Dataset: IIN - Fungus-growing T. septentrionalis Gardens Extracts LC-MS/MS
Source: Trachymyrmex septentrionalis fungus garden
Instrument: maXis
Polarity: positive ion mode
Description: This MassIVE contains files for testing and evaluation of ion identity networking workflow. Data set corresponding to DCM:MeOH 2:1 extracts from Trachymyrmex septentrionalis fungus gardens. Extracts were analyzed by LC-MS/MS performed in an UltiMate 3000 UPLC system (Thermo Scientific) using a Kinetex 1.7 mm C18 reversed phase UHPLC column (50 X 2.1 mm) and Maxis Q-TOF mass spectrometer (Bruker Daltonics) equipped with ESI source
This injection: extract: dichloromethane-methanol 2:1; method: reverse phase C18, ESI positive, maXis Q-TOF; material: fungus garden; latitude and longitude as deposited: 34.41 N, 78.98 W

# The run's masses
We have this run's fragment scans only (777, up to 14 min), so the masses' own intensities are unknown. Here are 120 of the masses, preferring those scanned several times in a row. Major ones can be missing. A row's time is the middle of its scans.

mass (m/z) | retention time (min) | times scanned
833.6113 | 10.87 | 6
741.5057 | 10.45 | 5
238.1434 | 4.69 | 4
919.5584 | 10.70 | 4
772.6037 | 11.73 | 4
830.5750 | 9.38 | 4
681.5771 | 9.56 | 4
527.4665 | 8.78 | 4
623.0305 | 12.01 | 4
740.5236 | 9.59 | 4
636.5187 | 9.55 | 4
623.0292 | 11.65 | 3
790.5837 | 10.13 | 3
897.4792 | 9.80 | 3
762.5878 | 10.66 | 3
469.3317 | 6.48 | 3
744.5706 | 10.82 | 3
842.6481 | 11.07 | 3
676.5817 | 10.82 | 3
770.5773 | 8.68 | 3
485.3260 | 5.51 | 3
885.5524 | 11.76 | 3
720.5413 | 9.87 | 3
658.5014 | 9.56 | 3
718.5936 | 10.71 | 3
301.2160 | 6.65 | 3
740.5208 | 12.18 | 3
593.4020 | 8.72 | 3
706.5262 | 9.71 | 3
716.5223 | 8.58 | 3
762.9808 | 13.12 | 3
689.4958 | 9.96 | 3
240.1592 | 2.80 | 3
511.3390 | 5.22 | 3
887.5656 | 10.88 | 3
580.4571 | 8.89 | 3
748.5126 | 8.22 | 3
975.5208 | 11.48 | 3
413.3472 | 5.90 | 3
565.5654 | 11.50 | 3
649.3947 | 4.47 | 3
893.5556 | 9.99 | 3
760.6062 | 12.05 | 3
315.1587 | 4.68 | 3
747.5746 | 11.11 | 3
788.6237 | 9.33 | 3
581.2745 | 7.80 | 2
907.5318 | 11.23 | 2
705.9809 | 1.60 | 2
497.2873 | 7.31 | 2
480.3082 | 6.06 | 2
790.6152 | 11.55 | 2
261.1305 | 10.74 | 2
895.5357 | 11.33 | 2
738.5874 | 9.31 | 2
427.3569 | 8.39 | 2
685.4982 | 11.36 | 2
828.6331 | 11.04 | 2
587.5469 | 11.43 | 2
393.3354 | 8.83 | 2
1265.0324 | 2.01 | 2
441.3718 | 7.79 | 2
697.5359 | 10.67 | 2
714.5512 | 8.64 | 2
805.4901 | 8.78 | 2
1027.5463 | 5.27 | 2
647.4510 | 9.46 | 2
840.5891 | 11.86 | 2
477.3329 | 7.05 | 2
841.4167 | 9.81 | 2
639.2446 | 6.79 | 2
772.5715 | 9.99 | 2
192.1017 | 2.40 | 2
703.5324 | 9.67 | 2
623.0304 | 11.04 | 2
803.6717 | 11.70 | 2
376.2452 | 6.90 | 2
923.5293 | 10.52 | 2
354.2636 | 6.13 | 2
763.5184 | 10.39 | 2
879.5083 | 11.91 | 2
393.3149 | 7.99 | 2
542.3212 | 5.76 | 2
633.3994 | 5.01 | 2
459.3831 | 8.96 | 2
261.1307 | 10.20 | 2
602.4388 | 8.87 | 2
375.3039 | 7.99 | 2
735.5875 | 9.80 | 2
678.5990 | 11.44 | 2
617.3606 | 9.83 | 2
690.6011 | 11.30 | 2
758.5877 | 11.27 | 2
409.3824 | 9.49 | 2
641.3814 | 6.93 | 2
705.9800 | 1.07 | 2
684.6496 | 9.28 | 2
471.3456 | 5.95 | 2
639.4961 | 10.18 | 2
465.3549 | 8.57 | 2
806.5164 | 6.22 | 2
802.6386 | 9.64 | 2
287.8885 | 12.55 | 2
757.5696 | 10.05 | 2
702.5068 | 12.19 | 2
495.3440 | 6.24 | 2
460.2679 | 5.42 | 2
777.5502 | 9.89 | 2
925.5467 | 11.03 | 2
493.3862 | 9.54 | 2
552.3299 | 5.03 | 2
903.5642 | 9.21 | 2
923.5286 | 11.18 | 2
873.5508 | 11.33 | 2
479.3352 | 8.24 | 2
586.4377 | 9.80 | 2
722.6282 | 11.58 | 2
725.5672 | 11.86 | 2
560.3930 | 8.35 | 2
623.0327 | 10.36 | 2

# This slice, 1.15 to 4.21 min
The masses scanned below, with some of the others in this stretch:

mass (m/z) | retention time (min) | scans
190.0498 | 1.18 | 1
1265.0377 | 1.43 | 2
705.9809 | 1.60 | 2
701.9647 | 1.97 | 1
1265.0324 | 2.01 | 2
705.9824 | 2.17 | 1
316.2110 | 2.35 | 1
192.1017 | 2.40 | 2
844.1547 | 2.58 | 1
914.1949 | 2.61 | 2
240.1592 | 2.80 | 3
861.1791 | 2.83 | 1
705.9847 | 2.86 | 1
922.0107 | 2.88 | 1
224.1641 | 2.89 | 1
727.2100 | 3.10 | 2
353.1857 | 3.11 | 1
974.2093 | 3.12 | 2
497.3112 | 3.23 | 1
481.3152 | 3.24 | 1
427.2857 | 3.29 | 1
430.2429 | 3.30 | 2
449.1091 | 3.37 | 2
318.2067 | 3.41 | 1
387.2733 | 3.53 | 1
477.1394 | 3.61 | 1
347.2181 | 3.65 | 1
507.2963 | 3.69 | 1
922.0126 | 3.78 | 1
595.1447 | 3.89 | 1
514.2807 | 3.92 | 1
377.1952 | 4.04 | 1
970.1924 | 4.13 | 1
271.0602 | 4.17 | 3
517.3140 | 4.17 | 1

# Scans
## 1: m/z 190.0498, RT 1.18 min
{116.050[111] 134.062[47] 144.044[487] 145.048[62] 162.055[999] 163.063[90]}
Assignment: [M+H]+ of C10H7NO3, probably Kynurenic acid, O=C(O)c1cc(=O)c2ccccc2[nH]1. Class: Quinolines and derivatives.
Structure candidates for C10H7NO3 [M+H]+, most likely first:
- 79% Kynurenic acid, O=C(O)c1cc(=O)c2ccccc2[nH]1
- 5% 8-hydroxy-2-quinolinecarboxylic acid, O=C(O)c1ccc2cccc(O)c2n1
- 16% not listed
Annotated peaks:
- m/z 116.050 C8H6N+ loss of C2H2O3
- m/z 144.044 C9H6NO+ loss of CH2O2
- m/z 162.055 C9H8NO2+ loss of CO

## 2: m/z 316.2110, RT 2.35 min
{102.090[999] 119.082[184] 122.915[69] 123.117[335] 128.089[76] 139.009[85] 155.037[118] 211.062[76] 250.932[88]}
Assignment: Ion formula probably C16H30NO5+. A better scan would help confirm this.
Annotated peaks:
- m/z 102.090 C5H12NO+
- m/z 123.117 C9H15+

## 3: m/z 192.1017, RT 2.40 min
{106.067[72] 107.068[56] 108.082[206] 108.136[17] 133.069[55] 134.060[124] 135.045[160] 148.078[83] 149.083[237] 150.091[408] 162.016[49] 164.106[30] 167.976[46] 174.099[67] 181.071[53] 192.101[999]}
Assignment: The ion is C11H14NO2+. Class: Pyridines and derivatives.
Annotated peaks:
- m/z 108.082 C7H10N+ loss of C4H4O2
- m/z 134.060 C8H8NO+ loss of C3H6O
- m/z 135.045 C8H7O2+ loss of C3H7N
- m/z 150.091 C9H12NO+ loss of C2H2O
- m/z 164.106 C10H14NO+ loss of CO
- m/z 192.101 C11H14NO2+ precursor

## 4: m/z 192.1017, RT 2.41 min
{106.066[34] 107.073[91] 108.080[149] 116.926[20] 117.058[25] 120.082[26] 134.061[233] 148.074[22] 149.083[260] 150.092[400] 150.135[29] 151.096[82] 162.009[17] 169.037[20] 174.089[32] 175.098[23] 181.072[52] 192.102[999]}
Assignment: The ion is C11H14NO2+.
Annotated peaks:
- m/z 106.066 C7H8N+ loss of C4H6O2
- m/z 108.080 C7H10N+ loss of C4H4O2
- m/z 120.082 C8H10N+ loss of C3H4O2
- m/z 134.061 C8H8NO+ loss of C3H6O
- m/z 148.074 C9H10NO+ loss of C2H4O
- m/z 150.092 C9H12NO+ loss of C2H2O
- m/z 192.102 C11H14NO2+ precursor

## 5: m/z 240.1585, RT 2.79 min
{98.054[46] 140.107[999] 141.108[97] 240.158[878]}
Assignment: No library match. Ranked ion formulas (unconfirmed): C13H22NO3+, score 0.56.

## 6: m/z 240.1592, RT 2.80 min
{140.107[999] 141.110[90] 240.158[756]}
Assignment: Likely formula C13H21NO3 ([M+H]+, ion C13H22NO3+).
Annotated peaks:
- m/z 140.107 C8H14NO+
- m/z 240.158 C13H22NO3+ precursor

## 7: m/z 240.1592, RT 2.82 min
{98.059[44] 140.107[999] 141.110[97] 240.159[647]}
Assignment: Likely formula C13H21NO3 ([M+H]+, ion C13H22NO3+).
Annotated peaks:
- m/z 98.059 C5H8NO+
- m/z 140.107 C8H14NO+
- m/z 240.159 C13H22NO3+ precursor

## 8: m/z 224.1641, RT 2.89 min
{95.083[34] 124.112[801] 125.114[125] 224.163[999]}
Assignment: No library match. Ranked ion formulas (unconfirmed): C13H22NO2+, score 0.29. Low-mass fragments fit 124.112 C8H14N+.

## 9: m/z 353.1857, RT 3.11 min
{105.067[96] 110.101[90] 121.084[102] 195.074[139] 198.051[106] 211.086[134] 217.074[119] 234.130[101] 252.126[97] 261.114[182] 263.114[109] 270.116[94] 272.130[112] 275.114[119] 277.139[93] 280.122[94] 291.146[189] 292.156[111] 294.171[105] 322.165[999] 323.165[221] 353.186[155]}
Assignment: [M+H]+ of C21H24N2O3, probably Gelsevirine, C=CC12CN(C)C3C4COC(CC41)C1(C(=O)N(OC)c4ccccc41)C32.
Structure candidates for C21H24N2O3 [M+H]+, most likely first:
- 75% Gelsevirine, C=CC12CN(C)C3C4COC(CC41)C1(C(=O)N(OC)c4ccccc41)C32
- 25% not listed
Annotated peaks:
- m/z 105.067 C3H9N2O2+
- m/z 211.086 C13H11N2O+
- m/z 291.146 C19H19N2O+ loss of C2H6O2
- m/z 353.186 C21H25N2O3+ precursor

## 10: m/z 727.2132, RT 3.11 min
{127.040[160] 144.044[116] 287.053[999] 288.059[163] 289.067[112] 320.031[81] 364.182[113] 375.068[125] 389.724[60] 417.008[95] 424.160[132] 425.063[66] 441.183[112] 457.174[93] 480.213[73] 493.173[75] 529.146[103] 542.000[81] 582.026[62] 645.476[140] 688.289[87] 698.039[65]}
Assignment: Ion formula probably C32H39O19+. Class: Flavonoids.
Annotated peaks:
- m/z 287.053 C15H11O6+
- m/z 457.174 C21H29O11+
- m/z 529.146 C30H25O9+

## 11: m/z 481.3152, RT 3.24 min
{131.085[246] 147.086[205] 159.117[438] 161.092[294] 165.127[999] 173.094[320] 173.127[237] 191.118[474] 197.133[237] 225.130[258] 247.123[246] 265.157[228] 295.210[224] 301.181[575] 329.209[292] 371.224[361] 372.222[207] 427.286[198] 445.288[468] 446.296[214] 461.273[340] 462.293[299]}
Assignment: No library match. No formula scored well. Neutral losses: 3 H2O to 427.286. Low-mass fragments fit 159.117 C12H15+.

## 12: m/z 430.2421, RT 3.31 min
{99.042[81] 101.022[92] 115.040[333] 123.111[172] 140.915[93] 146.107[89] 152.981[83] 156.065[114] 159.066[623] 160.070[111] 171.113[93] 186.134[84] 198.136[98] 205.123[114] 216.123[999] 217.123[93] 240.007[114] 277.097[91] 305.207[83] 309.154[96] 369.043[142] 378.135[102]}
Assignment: [M+H]+ of C21H35NO8, probably COC(=O)CCC(=O)OCCN1C(C)(C)CC(OC(=O)CCC(=O)OC)CC1(C)C. A better scan would help confirm this.
Structure candidates for C21H35NO8 [M+H]+, most likely first:
- 73% COC(=O)CCC(=O)OCCN1C(C)(C)CC(OC(=O)CCC(=O)OC)CC1(C)C
- 27% not listed
Annotated peaks:
- m/z 101.022 C4H5O3+
- m/z 115.040 C5H7O3+ (piece *C(=O)CCC(=O)OC)
- m/z 156.065 C7H10NO3+
- m/z 159.066 C7H11O4+ (piece *CCOC(=O)CCC(=O)OC)
- m/z 205.123 C13H17O2+
- m/z 216.123 C10H18NO4+
- m/z 309.154 C13H25O8+

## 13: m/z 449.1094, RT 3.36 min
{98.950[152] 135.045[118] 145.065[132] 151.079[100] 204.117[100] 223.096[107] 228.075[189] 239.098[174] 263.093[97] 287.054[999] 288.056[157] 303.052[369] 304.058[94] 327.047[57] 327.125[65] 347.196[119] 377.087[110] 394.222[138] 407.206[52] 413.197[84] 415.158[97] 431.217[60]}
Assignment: The ion is C21H21O11+.
Annotated peaks:
- m/z 135.045 C8H7O2+
- m/z 145.065 C10H9O+
- m/z 223.096 C12H15O4+
- m/z 263.093 C14H15O5+
- m/z 287.054 C15H11O6+
- m/z 303.052 C15H11O7+
- m/z 327.047 C17H11O7+
- m/z 327.125 C19H19O5+
- m/z 377.087 C18H17O9+ loss of C3H4O2

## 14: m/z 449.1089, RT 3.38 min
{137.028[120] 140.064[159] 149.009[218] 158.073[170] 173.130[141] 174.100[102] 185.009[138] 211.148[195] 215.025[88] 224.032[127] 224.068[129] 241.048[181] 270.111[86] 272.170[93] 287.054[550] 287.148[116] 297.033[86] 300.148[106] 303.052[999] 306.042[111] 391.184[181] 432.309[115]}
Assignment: Ion formula probably C21H21O11+.

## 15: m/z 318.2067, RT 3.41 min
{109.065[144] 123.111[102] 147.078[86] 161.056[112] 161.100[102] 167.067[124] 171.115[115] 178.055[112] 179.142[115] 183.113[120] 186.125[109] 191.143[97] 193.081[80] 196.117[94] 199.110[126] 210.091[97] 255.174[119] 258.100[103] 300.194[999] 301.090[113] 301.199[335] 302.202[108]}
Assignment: The ion is C19H28NO3+.
Annotated peaks:
- m/z 109.065 C7H9O+
- m/z 179.142 C12H19O+
- m/z 191.143 C13H19O+
- m/z 199.110 C14H15O+
- m/z 255.174 C18H23O+ loss of CH5NO2
- m/z 300.194 C19H26NO2+ loss of H2O

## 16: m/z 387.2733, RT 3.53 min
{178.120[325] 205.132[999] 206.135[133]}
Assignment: The ion is C20H36N4NaO2+.
Annotated peaks:
- m/z 178.120 C9H17NNaO+

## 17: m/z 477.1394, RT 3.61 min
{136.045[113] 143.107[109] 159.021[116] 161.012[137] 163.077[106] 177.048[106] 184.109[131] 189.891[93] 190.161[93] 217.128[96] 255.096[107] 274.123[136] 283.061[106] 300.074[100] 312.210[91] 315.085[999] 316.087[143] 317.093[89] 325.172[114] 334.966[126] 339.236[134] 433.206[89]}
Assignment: Likely formula C23H24O11 ([M+H]+, ion C23H25O11+).
Annotated peaks:
- m/z 143.107 C8H15O2+
- m/z 283.061 C16H11O5+
- m/z 315.085 C17H15O6+

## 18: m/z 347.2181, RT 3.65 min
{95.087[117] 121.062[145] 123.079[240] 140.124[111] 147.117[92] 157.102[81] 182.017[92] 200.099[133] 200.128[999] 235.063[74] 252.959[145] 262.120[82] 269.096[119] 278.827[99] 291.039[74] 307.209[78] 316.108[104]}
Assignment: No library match. Ranked ion formulas (unconfirmed): C16H31N2O6+, score 0.13. Low-mass fragments fit 157.102 C12H13+, 147.117 C11H15+.

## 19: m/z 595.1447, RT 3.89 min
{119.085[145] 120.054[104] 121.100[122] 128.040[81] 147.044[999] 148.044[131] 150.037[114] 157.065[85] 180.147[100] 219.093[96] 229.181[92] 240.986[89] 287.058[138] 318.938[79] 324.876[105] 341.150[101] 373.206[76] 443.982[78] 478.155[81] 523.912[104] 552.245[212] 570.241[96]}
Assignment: [M+H]+ of C30H26O13; a weak lead is Tiliroside, O=C(C=Cc1ccc(O)cc1)OCC1OC(Oc2c(-c3ccc(O)cc3)oc3cc(O)cc(O)c3c2=O)C(O)C(O)C1O or something close to it.
Structure candidates for C30H26O13 [M+H]+, most likely first:
- 20% Tiliroside, O=C(C=Cc1ccc(O)cc1)OCC1OC(Oc2c(-c3ccc(O)cc3)oc3cc(O)cc(O)c3c2=O)C(O)C(O)C1O
- 80% not listed
Annotated peaks:
- m/z 119.085 C9H11+
- m/z 121.100 C9H13+
- m/z 147.044 C9H7O2+
- m/z 157.065 C11H9O+

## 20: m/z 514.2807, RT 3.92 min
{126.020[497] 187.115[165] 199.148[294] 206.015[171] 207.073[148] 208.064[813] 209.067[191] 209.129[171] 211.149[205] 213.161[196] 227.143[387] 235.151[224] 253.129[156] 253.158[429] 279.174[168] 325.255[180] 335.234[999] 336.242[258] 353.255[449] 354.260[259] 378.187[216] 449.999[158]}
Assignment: The ion is C26H44NO7S+. Class: Steroids and steroid derivatives.
Annotated peaks:
- m/z 126.020 C5H4NO3+
- m/z 187.115 C10H19OS+
- m/z 199.148 C15H19+
- m/z 208.064 C7H14NO4S+
- m/z 211.149 C16H19+
- m/z 227.143 C16H19O+
- m/z 235.151 C15H23S+
- m/z 253.129 C10H21O7+
- m/z 253.158 C18H21O+
- m/z 279.174 C20H23O+
- m/z 325.255 C20H37OS+
- m/z 335.234 C24H31O+
- m/z 353.255 C17H37O7+

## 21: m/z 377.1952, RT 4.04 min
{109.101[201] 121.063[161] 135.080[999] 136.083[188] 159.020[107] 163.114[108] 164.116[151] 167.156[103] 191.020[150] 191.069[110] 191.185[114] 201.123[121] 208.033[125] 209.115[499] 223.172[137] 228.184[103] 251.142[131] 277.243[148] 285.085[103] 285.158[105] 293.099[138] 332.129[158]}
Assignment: [M+H]+ of C21H28O6; best candidate, uncertain: Bisphenol A bis(2,3-dihydroxypropyl) ether, CC(C)(c1ccc(OCC(O)CO)cc1)c1ccc(OCC(O)CO)cc1. Some main peaks are unassigned, so the spectrum may be mixed.

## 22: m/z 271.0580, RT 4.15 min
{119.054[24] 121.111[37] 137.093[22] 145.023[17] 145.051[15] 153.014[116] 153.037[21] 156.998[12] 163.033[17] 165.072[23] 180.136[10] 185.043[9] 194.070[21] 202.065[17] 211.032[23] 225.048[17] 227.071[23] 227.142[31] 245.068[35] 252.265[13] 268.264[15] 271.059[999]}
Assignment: The ion is C15H11O5+. A better scan would help confirm this.

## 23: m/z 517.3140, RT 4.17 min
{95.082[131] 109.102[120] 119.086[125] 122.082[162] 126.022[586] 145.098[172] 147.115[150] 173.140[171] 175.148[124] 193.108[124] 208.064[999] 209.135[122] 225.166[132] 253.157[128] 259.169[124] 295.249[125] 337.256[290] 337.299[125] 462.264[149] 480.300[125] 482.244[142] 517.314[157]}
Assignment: The ion is C30H45O7+. A better scan would help confirm this. Some main peaks are unassigned, so the spectrum may be mixed.

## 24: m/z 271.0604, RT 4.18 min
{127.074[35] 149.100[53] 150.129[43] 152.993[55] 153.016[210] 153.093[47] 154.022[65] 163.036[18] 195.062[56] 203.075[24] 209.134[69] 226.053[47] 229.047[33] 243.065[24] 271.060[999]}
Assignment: The ion is C15H11O5+.

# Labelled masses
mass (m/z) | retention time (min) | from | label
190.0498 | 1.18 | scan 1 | likely Kynurenic acid, C10H7NO3 [M+H]+
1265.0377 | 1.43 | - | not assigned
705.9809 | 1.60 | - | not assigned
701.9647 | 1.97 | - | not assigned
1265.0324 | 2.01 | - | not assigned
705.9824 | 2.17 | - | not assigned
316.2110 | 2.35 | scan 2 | tentatively C16H30NO5+
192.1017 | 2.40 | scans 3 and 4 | C11H14NO2+
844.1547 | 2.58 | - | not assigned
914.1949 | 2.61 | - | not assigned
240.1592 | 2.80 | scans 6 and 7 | probably C13H21NO3 [M+H]+
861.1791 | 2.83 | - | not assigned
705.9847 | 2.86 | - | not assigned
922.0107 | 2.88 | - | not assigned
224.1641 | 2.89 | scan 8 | not assigned
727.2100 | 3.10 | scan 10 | tentatively C32H39O19+
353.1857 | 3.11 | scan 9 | likely Gelsevirine, C21H24N2O3 [M+H]+
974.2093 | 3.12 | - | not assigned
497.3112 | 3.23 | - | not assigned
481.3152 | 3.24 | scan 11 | not assigned
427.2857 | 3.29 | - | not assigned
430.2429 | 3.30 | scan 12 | likely COC(=O)CCC(=O)OCCN1C(C)(C)CC(OC(=O)CCC(=O)OC)CC1(C)C, C21H35NO8 [M+H]+, usually a lab contaminant
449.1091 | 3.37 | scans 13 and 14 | C21H21O11+
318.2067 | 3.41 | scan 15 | C19H28NO3+
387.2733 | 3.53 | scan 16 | C20H36N4NaO2+
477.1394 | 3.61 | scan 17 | probably C23H24O11 [M+H]+
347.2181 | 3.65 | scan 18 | not assigned
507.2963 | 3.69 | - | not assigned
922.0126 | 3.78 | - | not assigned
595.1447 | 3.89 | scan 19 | tentatively Tiliroside or an isomer, C30H26O13 [M+H]+
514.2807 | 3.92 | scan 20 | C26H44NO7S+
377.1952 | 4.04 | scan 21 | tentatively Bisphenol A bis(2,3-dihydroxypropyl) ether, C21H28O6 [M+H]+ (the spectrum may be mixed), usually a lab contaminant
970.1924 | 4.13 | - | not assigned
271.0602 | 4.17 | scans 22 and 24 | probably C15H11O5+
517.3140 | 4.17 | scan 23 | probably C30H45O7+ (the spectrum may be mixed)